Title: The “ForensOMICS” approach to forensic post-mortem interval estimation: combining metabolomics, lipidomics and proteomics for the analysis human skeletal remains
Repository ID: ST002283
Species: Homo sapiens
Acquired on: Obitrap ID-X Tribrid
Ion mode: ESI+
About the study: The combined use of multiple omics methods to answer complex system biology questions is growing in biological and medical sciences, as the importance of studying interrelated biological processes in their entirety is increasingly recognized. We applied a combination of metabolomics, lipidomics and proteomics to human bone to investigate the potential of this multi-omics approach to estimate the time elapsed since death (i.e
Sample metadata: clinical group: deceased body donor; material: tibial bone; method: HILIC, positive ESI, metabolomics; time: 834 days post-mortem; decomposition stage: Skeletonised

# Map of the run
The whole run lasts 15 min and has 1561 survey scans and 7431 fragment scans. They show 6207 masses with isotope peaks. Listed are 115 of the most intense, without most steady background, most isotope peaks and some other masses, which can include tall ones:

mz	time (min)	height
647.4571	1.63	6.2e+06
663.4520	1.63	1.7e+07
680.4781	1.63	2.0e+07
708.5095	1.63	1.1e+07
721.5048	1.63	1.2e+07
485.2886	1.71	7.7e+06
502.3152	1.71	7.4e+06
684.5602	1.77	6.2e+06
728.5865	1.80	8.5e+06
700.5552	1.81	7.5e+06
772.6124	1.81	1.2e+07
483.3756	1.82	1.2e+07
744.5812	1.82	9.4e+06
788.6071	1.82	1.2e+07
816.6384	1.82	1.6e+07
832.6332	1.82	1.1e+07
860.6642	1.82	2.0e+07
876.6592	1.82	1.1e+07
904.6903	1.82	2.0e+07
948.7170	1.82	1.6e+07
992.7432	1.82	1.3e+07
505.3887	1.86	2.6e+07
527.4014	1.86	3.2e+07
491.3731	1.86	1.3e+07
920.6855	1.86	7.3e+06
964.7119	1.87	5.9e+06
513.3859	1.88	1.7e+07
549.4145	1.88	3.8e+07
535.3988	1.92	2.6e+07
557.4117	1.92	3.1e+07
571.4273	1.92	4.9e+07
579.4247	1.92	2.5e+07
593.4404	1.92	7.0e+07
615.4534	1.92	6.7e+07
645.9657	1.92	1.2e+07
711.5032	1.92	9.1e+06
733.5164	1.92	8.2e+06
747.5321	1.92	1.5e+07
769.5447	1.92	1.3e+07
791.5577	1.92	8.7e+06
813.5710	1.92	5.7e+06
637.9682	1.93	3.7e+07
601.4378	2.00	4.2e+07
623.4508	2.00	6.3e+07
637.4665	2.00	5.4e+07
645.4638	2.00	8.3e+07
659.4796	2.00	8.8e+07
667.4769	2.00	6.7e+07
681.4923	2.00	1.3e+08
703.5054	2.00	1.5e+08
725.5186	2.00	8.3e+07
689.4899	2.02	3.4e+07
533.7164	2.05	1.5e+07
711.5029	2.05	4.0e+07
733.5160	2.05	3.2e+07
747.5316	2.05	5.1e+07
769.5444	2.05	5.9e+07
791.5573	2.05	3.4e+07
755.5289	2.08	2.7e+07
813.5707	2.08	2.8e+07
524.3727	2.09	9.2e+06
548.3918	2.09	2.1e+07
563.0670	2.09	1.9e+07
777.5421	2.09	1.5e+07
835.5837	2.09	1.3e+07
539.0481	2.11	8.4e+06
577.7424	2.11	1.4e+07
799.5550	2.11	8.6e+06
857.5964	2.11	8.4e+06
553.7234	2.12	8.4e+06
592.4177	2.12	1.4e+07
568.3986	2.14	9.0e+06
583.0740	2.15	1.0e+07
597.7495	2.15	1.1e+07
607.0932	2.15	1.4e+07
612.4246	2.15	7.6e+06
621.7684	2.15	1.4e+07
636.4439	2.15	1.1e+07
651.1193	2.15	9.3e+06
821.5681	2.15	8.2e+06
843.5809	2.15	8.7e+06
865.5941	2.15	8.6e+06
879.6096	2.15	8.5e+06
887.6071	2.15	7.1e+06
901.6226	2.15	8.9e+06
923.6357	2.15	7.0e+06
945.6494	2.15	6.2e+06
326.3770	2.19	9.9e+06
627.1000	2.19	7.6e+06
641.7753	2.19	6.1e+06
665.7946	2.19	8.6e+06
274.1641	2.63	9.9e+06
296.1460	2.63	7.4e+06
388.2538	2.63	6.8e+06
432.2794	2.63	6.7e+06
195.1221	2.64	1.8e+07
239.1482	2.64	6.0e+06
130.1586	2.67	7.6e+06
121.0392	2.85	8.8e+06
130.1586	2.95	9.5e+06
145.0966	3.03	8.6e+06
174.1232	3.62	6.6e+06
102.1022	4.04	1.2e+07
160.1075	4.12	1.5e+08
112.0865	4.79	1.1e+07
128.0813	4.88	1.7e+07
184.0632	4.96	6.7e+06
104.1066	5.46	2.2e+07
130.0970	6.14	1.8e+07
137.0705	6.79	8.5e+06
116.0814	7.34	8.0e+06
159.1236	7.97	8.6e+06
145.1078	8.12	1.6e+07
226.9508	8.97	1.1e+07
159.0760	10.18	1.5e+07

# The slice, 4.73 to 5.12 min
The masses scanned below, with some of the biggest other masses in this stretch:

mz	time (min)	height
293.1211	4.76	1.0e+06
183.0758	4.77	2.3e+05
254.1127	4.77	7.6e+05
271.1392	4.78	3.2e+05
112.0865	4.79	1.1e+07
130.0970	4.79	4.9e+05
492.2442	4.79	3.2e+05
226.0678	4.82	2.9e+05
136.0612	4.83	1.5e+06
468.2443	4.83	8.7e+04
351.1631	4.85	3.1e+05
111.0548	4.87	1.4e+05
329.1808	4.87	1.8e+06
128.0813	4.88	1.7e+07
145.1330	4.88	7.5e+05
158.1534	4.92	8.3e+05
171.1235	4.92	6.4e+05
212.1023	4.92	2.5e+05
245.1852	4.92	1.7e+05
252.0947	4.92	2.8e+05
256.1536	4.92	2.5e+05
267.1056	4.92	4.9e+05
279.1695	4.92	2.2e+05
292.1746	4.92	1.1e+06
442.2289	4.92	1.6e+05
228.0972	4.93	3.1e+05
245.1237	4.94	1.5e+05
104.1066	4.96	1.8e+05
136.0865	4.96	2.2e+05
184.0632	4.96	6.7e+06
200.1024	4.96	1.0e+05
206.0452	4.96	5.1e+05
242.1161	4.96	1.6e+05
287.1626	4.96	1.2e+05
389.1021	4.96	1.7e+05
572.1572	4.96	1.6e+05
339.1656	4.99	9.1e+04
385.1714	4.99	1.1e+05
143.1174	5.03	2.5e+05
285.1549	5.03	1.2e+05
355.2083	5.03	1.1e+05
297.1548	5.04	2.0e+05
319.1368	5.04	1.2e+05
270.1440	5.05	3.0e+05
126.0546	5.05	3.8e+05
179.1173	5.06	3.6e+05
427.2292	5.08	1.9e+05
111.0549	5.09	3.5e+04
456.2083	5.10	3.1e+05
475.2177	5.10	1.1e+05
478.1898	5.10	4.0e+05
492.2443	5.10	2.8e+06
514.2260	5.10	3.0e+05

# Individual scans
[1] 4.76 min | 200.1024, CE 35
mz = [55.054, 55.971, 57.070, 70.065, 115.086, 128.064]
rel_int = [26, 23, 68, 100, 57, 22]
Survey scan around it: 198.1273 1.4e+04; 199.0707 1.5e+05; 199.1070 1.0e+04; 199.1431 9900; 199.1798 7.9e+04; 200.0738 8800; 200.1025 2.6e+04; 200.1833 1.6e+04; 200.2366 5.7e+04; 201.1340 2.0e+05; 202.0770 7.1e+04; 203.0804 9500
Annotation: Ion formula probably C8H14N3O3+. (p = 0.71) The spectrum may be mixed.
Peak formulas, by exact mass: 115.086 C5H11N2O+ (loss of C3H3NO2); 70.065 C4H8N+ (loss of C4H6N2O3); 57.070 C4H9+ (loss of C4H5N3O3); 55.054 C4H7+ (loss of C4H7N3O3)
Possible structures for C8H13N3O3 [M+H]+ (probability): 0.23 1-(2-formamidoacetyl)pyrrolidine-2-carboxamide, NC(=O)C1CCCN1C(=O)CNC=O; 0.77 not listed

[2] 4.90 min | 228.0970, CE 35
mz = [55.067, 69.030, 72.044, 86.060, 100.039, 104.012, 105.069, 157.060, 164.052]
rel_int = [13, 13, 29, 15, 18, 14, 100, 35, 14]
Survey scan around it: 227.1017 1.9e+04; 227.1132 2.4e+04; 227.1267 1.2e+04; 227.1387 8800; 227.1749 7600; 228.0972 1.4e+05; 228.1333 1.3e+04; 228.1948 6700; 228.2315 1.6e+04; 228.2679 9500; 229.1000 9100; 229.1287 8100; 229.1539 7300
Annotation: Ion formula probably C9H14N3O4+. (p = 0.71).
Peak formulas, by exact mass: 157.060 C6H9N2O3+ (loss of C3H5NO); 105.069 C8H9+ (loss of CH5N3O4); 100.039 C4H6NO2+ (loss of C5H8N2O2); 86.060 C4H8NO+ (loss of C5H6N2O3); 72.044 C3H6NO+ (loss of C6H8N2O3)

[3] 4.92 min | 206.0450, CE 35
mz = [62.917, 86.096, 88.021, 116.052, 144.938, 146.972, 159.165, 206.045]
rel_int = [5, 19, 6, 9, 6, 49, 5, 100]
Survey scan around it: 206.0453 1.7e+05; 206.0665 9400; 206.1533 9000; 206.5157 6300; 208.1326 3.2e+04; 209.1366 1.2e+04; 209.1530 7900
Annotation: Likely choline sulfate, C[N+](C)(C)CCOS(=O)(=O)[O-] (C5H13NO4S, [M+Na]+). (p = 0.79).
Peak formulas, by exact mass: 206.045 C5H13NNaO4S+ (precursor); 146.972 C2H4NaO4S+ (loss of C3H9N); 88.021 C3H6NS+; 86.096 C5H12N+ (loss of HNaO4S)
Possible structures for C5H13NO4S [M+Na]+ (probability): 0.79 choline sulfate, C[N+](C)(C)CCOS(=O)(=O)[O-]; 0.21 not listed

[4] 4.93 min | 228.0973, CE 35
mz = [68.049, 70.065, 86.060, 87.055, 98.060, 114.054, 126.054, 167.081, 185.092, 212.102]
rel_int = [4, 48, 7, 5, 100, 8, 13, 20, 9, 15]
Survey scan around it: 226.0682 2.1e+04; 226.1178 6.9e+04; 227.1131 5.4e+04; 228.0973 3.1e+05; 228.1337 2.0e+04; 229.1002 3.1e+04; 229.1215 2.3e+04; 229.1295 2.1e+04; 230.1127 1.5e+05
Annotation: Composition C9H14N3O4+; not identified further. (p = 0.98).
Peak formulas, by exact mass: 185.092 C8H13N2O3+ (loss of HNCO); 167.081 C8H11N2O2+ (loss of CH3NO2); 126.054 C6H8NO2+ (loss of C3H6N2O2); 114.054 C5H8NO2+ (loss of C4H6N2O2); 98.060 C5H8NO+ (loss of C4H6N2O3); 87.055 C3H7N2O+ (loss of C6H7NO3); 86.060 C4H8NO+ (loss of C5H6N2O3); 70.065 C4H8N+ (loss of C5H6N2O4); 68.049 C4H6N+ (loss of C5H8N2O4)

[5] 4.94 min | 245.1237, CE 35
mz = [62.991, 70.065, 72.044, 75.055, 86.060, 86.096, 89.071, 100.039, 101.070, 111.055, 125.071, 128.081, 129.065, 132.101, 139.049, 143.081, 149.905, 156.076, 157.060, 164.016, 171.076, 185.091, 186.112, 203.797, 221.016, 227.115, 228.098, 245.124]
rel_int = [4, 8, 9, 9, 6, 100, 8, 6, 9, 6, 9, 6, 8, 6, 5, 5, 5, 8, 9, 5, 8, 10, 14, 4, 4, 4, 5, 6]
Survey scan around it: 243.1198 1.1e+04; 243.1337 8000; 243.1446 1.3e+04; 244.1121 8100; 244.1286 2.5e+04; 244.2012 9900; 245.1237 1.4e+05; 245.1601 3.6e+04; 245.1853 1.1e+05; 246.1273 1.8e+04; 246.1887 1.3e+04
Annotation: Likely formula C9H16N4O4 ([M+H]+, ion C9H17N4O4+). (p = 0.84). Likely class: Carboxylic acids and derivatives.
Peak formulas, by exact mass: 245.124 C9H17N4O4+ (precursor); 185.091 C8H13N2O3+ (loss of CH4N2O); 171.076 C7H11N2O3+ (loss of C2H6N2O); 157.060 C6H9N2O3+ (loss of C3H8N2O); 156.076 C6H10N3O2+ (loss of C3H7NO2); 143.081 C6H11N2O2+ (loss of C3H6N2O2); 139.049 C6H7N2O2+ (loss of C3H10N2O2); 132.101 C6H14NO2+ (loss of C3H3N3O2); 129.065 C5H9N2O2+ (loss of C4H8N2O2); 128.081 C5H10N3O+ (loss of C4H7NO3); 125.071 C6H9N2O+ (loss of C3H8N2O3); 111.055 C5H7N2O+ (loss of C4H10N2O3); 101.070 C4H9N2O+ (loss of C5H8N2O3); 100.039 C4H6NO2+ (loss of C5H11N3O2); 89.071 C3H9N2O+ (loss of C6H8N2O3); 86.096 C5H12N+ (loss of C4H5N3O4); 86.060 C4H8NO+ (loss of C5H9N3O3); 75.055 C2H7N2O+ (loss of C7H10N2O3); 72.044 C3H6NO+ (loss of C6H11N3O3); 70.065 C4H8N+ (loss of C5H9N3O4)

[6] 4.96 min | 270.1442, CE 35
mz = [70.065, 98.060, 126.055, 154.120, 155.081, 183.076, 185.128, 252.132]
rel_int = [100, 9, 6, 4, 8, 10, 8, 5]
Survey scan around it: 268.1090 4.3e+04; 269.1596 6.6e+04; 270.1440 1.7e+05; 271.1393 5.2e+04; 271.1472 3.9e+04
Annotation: Likely formula C12H19N3O4 ([M+H]+, ion C12H20N3O4+). (p = 0.97). Likely class: Carboxylic acids and derivatives.
Peak formulas, by exact mass: 185.128 C9H17N2O2+ (loss of C3H3NO2); 183.076 C8H11N2O3+ (loss of C4H9NO); 155.081 C7H11N2O2+ (loss of C5H9NO2); 126.055 C6H8NO2+ (loss of C6H12N2O2); 98.060 C5H8NO+ (loss of C7H12N2O3); 70.065 C4H8N+

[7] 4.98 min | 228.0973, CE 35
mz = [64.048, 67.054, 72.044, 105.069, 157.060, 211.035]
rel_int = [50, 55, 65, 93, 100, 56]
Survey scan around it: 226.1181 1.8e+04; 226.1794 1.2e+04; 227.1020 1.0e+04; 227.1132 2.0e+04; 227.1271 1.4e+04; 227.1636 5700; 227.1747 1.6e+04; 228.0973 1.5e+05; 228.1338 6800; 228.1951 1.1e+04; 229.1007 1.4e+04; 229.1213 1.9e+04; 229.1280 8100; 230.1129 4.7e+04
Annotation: Appears at about the same time as scan 5, and the two masses fit one molecule, C9H16N4O4, as [M+H]+ there and [M+H-NH3]+ here. So this ion is probably C9H14N3O4+.
Peak formulas, by exact mass: 157.060 C6H9N2O3+ (loss of C3H5NO); 105.069 C8H9+ (loss of CH5N3O4); 72.044 C3H6NO+ (loss of C6H8N2O3); 67.054 C5H7+ (loss of C4H7N3O4)

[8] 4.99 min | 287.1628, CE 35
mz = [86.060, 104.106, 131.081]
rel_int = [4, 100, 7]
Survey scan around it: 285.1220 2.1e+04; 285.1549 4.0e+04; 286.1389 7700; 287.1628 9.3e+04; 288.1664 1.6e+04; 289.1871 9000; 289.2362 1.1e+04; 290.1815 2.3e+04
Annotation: No annotation.

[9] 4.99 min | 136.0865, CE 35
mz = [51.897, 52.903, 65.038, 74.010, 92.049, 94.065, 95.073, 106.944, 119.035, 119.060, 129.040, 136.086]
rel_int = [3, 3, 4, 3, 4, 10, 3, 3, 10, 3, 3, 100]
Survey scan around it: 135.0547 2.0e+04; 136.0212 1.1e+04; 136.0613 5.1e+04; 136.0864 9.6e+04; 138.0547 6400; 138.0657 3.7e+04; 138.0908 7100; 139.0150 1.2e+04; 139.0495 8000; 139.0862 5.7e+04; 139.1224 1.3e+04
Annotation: Likely formula C7H9N3 ([M+H]+, ion C7H10N3+).

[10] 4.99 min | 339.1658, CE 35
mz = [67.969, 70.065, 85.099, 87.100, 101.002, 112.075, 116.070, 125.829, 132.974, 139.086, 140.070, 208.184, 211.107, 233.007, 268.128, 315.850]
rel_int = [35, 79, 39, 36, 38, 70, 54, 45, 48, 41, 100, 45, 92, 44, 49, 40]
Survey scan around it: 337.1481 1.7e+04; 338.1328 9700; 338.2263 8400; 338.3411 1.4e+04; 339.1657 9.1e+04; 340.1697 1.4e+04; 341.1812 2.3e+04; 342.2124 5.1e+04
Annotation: Ion formula probably C15H23N4O5+. This scan alone may not settle the call. (p = 0.72).
Peak formulas, by exact mass: 268.128 C12H18N3O4+ (loss of C3H5NO); 211.107 C10H15N2O3+ (loss of C5H8N2O2); 140.070 C7H10NO2+ (loss of C8H13N3O3); 139.086 C7H11N2O+; 116.070 C5H10NO2+; 112.075 C6H10NO+; 70.065 C4H8N+

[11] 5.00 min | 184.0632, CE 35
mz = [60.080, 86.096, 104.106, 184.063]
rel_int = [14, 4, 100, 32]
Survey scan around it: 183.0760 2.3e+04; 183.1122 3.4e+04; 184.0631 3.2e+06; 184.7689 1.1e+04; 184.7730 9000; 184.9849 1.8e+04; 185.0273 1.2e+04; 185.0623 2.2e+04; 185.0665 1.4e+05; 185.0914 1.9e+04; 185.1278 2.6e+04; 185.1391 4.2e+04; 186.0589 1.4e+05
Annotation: Comes out with scan 3, and together they fit one molecule, C5H13NO4S, as [M+Na]+ there and [M+H]+ here. Likely choline sulfate, C[N+](C)(C)CCOS(=O)(=O)[O-] (C5H13NO4S, [M+H]+). (p = 0.82).
Peak formulas, by exact mass: 184.063 C5H14NO4S+ (precursor); 104.106 C5H14NO+ choline; 86.096 C5H12N+ (loss of H2O4S); 60.080 C3H10N+ protonated trimethylamine
Possible structures for C5H13NO4S [M+H]+ (probability): 0.82 choline sulfate, C[N+](C)(C)CCOS(=O)(=O)[O-]; 0.18 not listed

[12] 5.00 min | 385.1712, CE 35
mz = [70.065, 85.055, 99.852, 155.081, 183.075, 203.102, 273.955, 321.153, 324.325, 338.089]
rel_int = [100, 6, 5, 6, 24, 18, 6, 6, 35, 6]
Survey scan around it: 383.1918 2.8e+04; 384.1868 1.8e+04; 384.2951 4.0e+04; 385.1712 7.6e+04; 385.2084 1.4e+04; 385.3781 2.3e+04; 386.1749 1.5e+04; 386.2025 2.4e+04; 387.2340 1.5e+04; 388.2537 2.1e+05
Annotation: Unknown.

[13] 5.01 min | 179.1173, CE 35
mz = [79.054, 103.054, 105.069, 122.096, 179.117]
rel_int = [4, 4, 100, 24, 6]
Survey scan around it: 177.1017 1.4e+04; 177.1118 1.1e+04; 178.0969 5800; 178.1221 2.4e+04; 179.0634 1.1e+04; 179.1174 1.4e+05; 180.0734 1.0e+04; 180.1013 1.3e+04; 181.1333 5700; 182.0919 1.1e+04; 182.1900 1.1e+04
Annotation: Composition C10H15N2O+; not identified further. (p = 1.00).
Peak formulas, by exact mass: 179.117 C10H15N2O+ (precursor); 122.096 C8H12N+ (loss of C2H3NO); 105.069 C8H9+ (loss of C2H6N2O); 103.054 C8H7+ (loss of C2H8N2O); 79.054 C6H7+ (loss of C4H8N2O)

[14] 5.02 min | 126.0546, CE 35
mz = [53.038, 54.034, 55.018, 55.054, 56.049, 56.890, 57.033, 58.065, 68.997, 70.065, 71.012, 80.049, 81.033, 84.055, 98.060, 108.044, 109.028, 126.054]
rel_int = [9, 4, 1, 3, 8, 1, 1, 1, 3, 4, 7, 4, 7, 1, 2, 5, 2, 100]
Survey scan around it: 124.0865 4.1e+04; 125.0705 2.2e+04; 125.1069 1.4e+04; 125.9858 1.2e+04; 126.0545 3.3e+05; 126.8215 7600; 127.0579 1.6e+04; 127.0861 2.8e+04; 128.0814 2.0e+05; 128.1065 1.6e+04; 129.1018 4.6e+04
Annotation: Composition C6H8NO2+; not identified further. (p = 1.00).
Peak formulas, by exact mass: 126.054 C6H8NO2+ (precursor); 109.028 C6H5O2+ (loss of NH3); 108.044 C6H6NO+ (loss of H2O); 98.060 C5H8NO+ (loss of CO); 81.033 C5H5O+ (loss of CH3NO); 80.049 C5H6N+ (loss of CH2O2); 71.012 C3H3O2+ (loss of C3H5N); 70.065 C4H8N+ (loss of C2O2); 68.997 C3HO2+ (loss of C3H7N); 57.033 C3H5O+ (loss of C3H3NO); 56.049 C3H6N+ (loss of C3H2O2); 55.054 C4H7+ (loss of C2HNO2); 55.018 C3H3O+ (loss of C3H5NO); 54.034 C3H4N+ (loss of C3H4O2); 53.038 C4H5+ (loss of C2H3NO2)

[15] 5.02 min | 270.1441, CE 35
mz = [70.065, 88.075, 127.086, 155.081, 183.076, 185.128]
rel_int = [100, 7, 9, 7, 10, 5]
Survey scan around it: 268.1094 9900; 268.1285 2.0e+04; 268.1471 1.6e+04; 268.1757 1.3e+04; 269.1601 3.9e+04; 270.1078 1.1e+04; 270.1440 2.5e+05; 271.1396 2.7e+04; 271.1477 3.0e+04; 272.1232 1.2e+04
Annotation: Likely formula C12H19N3O4 ([M+H]+, ion C12H20N3O4+). (p = 0.99). Likely class: Carboxylic acids and derivatives.
Peak formulas, by exact mass: 185.128 C9H17N2O2+ (loss of C3H3NO2); 183.076 C8H11N2O3+ (loss of C4H9NO); 155.081 C7H11N2O2+ (loss of C5H9NO2); 127.086 C6H11N2O+ (loss of C6H9NO3); 88.075 C4H10NO+ (loss of C8H10N2O3); 70.065 C4H8N+

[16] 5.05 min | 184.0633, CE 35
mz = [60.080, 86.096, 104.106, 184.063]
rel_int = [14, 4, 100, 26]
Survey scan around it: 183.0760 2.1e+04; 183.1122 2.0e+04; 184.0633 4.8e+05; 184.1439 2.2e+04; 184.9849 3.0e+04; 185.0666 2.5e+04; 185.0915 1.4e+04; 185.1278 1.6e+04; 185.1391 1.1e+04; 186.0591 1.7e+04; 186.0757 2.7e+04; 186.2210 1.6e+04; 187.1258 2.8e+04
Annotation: Elutes with scan 3, and together they fit one molecule, C5H13NO4S, as [M+Na]+ there and [M+H]+ here. The ion is then C5H14NO4S+.
Peak formulas, by exact mass: 184.063 C5H14NO4S+ (precursor); 104.106 C5H14NO+ (loss of SO3); 86.096 C5H12N+ (loss of H2O4S); 60.080 C3H10N+ (loss of C2H4O4S)

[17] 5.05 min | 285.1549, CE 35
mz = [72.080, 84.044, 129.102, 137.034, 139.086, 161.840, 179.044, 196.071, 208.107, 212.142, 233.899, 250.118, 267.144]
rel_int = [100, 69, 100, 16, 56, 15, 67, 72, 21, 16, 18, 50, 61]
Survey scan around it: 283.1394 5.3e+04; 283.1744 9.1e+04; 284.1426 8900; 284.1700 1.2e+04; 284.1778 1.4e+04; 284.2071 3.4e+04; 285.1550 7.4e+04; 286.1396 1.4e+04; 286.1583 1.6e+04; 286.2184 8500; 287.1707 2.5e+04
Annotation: Composition C12H21N4O4+; not identified further. (p = 0.95).
Peak formulas, by exact mass: 267.144 C12H19N4O3+ (loss of H2O); 250.118 C12H16N3O3+ (loss of H2O + NH3); 208.107 C10H14N3O2+ (loss of C2H7NO2); 196.071 C8H10N3O3+ (loss of C4H11NO); 139.086 C7H11N2O+ (loss of C5H10N2O3); 137.034 C6H5N2O2+ (loss of C6H16N2O2); 129.102 C6H13N2O+ (loss of C6H8N2O3); 84.044 C4H6NO+; 72.080 C4H10N+

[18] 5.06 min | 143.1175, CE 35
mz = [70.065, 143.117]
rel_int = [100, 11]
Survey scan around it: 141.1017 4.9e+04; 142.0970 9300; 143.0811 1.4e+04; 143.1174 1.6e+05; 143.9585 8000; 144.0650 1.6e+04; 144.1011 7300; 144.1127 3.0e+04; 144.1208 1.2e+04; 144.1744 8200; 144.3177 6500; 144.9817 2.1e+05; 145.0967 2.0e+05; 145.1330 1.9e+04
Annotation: Composition C7H15N2O+; not identified further. (p = 0.95).
Peak formulas, by exact mass: 143.117 C7H15N2O+ (precursor); 70.065 C4H8N+ (loss of C3H7NO)
Possible structures for C7H14N2O [M+H]+ (probability): 0.15 N,N-dimethylpyrrolidine-2-carboxamide, CN(C)C(=O)C1CCCN1; 0.85 not listed

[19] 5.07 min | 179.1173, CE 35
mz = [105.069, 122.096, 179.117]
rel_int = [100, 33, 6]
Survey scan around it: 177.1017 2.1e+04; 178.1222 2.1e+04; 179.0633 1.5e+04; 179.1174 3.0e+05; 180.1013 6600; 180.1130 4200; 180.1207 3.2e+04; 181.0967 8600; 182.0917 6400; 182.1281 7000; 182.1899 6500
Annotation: Composition C10H15N2O+; not identified further. (p = 1.00).
Peak formulas, by exact mass: 179.117 C10H15N2O+ (precursor); 122.096 C8H12N+ (loss of C2H3NO); 105.069 C8H9+ (loss of C2H6N2O)

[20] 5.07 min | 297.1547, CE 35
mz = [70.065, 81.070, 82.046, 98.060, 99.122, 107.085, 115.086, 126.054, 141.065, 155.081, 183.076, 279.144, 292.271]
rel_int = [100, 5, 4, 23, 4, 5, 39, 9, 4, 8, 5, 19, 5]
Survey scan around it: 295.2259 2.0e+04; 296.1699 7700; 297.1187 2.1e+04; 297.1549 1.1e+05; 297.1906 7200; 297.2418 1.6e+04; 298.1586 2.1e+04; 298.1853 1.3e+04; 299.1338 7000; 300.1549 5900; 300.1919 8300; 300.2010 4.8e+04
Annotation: Likely formula C13H20N4O4 ([M+H]+, ion C13H21N4O4+). (p = 0.97).
Peak formulas, by exact mass: 279.144 C13H19N4O3+ (loss of H2O); 183.076 C8H11N2O3+ (loss of C5H10N2O); 155.081 C7H11N2O2+ (loss of C6H10N2O2); 141.065 C6H9N2O2+ (loss of C7H12N2O2); 126.054 C6H8NO2+ (loss of C7H13N3O2); 115.086 C5H11N2O+ (loss of C8H10N2O3); 107.085 C8H11+ (loss of C5H10N4O4); 98.060 C5H8NO+ (loss of C8H13N3O3); 81.070 C6H9+; 70.065 C4H8N+
Possible structures for C13H20N4O4 [M+H]+ (probability): 0.13 NC(=O)C1CCCN1C(=O)CNC(=O)C1CCCN1C=O (in silico); 0.04 CC(NC(=O)C1CCC(=O)N1)C(=O)N1CCCC1C(N)=O; 0.83 not listed

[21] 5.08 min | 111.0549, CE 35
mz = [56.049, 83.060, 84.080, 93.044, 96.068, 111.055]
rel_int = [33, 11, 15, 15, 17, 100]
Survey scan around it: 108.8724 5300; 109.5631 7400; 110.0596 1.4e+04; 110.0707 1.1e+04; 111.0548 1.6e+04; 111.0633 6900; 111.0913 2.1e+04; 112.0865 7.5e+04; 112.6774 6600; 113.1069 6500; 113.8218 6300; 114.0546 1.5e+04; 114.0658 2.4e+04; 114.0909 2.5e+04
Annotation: Likely formula C5H6N2O ([M+H]+, ion C5H7N2O+). (p = 0.92).
Peak formulas, by exact mass: 111.055 C5H7N2O+ (precursor); 93.044 C5H5N2+ (loss of H2O); 83.060 C4H7N2+ (loss of CO); 56.049 C3H6N+ (loss of C2HNO)

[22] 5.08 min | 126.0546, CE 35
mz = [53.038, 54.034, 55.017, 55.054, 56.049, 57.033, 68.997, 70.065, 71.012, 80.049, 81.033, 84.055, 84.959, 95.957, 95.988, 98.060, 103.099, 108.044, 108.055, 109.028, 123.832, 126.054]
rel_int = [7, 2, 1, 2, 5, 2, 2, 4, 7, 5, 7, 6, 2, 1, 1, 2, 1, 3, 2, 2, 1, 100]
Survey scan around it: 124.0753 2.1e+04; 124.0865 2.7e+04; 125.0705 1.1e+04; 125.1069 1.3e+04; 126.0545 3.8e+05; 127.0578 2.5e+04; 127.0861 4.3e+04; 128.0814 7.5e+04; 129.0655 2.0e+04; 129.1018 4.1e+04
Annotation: Composition C6H8NO2+; not identified further. (p = 1.00).
Peak formulas, by exact mass: 126.054 C6H8NO2+ (precursor); 109.028 C6H5O2+ (loss of NH3); 108.044 C6H6NO+ (loss of H2O); 98.060 C5H8NO+ (loss of CO); 81.033 C5H5O+ (loss of CH3NO); 80.049 C5H6N+ (loss of CH2O2); 71.012 C3H3O2+ (loss of C3H5N); 70.065 C4H8N+ (loss of C2O2); 68.997 C3HO2+ (loss of C3H7N); 57.033 C3H5O+ (loss of C3H3NO); 56.049 C3H6N+ (loss of C3H2O2); 55.054 C4H7+ (loss of C2HNO2); 55.017 C3H3O+ (loss of C3H5NO); 54.034 C3H4N+ (loss of C3H4O2); 53.038 C4H5+ (loss of C2H3NO2)

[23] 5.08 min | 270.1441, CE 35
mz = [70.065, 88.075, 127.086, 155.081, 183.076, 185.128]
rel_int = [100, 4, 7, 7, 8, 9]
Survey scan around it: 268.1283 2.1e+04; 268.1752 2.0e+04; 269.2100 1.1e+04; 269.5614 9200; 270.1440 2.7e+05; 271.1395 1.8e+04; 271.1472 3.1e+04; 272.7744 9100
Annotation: Likely formula C12H19N3O4 ([M+H]+, ion C12H20N3O4+). (p = 0.99). Likely class: Carboxylic acids and derivatives.
Peak formulas, by exact mass: 185.128 C9H17N2O2+ (loss of C3H3NO2); 183.076 C8H11N2O3+ (loss of C4H9NO); 155.081 C7H11N2O2+ (loss of C5H9NO2); 127.086 C6H11N2O+ (loss of C6H9NO3); 88.075 C4H10NO+ (loss of C8H10N2O3); 70.065 C4H8N+

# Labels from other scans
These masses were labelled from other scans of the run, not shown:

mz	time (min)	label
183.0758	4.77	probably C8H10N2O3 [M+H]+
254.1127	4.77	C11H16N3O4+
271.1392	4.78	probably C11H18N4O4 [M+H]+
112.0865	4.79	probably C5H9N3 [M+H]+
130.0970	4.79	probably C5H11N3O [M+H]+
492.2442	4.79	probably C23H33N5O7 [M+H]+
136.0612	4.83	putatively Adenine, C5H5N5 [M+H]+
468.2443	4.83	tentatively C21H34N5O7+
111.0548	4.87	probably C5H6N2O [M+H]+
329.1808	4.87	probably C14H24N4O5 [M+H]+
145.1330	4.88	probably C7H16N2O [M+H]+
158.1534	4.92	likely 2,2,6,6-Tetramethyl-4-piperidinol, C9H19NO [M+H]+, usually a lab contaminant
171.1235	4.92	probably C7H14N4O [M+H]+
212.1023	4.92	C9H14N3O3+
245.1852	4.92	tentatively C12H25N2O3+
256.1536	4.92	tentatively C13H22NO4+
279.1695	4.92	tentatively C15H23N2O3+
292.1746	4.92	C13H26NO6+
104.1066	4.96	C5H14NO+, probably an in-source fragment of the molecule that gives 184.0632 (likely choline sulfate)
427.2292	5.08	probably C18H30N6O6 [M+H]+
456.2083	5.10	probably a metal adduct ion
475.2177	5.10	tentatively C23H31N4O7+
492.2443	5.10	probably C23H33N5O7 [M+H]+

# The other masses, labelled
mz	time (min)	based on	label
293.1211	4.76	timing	probably [M+Na]+ of the molecule that gives 271.1392 (C11H18N4O4)
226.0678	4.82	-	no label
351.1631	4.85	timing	probably [M+Na]+ of the molecule that gives 329.1808 (C14H24N4O5)
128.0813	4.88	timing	probably [M+NH4]+ of the molecule that gives 111.0548 (C5H6N2O)
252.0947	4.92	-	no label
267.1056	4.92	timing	probably [M+Na]+ of the molecule that gives 245.1237 (C9H16N4O4)
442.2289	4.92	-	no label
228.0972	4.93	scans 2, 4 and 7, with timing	probably [M+H-NH3]+ of the molecule that gives 245.1237 (C9H16N4O4)
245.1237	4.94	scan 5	probably C9H16N4O4 [M+H]+
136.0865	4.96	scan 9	probably C7H9N3 [M+H]+
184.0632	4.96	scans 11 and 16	likely choline sulfate, C5H13NO4S [M+H]+
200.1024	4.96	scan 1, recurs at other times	tentatively C8H14N3O3+ (the spectrum may be mixed) (perhaps background, or a peak's tail)
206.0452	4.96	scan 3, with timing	probably [M+Na]+ of the molecule that gives 184.0632 (likely choline sulfate)
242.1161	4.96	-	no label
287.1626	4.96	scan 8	no label
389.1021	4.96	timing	probably [2M+Na]+ of the molecule that gives 184.0632 (likely choline sulfate)
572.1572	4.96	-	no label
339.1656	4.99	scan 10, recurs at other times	tentatively C15H23N4O5+ (perhaps background, or a peak's tail)
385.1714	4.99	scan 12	no label
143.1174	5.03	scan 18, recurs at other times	C7H15N2O+ (perhaps background, or a peak's tail)
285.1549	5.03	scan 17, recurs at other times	C12H21N4O4+ (perhaps background, or a peak's tail)
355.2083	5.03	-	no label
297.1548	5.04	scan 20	probably C13H20N4O4 [M+H]+
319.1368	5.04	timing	probably [M+Na]+ of the molecule that gives 297.1548 (C13H20N4O4)
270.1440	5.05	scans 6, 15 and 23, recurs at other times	probably C12H19N3O4 [M+H]+ (perhaps background, or a peak's tail)
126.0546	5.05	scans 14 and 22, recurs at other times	C6H8NO2+ (perhaps background, or a peak's tail)
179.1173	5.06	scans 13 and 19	C10H15N2O+
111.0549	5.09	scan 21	probably C5H6N2O [M+H]+
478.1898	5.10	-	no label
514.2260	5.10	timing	probably [M+Na]+ of the molecule that gives 492.2443 (C23H33N5O7)

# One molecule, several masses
- At 4.78 min, 2 masses probably come from one molecule, C11H18N4O4: 271.1392 [M+H]+ and 293.1211 [M+Na]+.
- At 4.87 min, 2 masses probably come from one molecule, C14H24N4O5: 329.1808 [M+H]+ and 351.1631 [M+Na]+.
- At 4.87 min, 2 masses probably come from one molecule, C5H6N2O: 111.0548 [M+H]+ and 128.0813 [M+NH4]+.
- At 4.94 min, 3 masses probably come from one molecule, C9H16N4O4: 245.1237 [M+H]+, 267.1056 [M+Na]+ and 228.0972 [M+H-NH3]+.
- At 4.96 min, 4 masses probably come from one molecule, likely choline sulfate (C5H13NO4S): 184.0632 [M+H]+, 206.0452 [M+Na]+, 389.1021 [2M+Na]+ and 104.1066 fragment.
- At 5.04 min, 2 masses probably come from one molecule, C13H20N4O4: 297.1548 [M+H]+ and 319.1368 [M+Na]+.
- At 5.10 min, 2 masses probably come from one molecule, C23H33N5O7: 492.2443 [M+H]+ and 514.2260 [M+Na]+.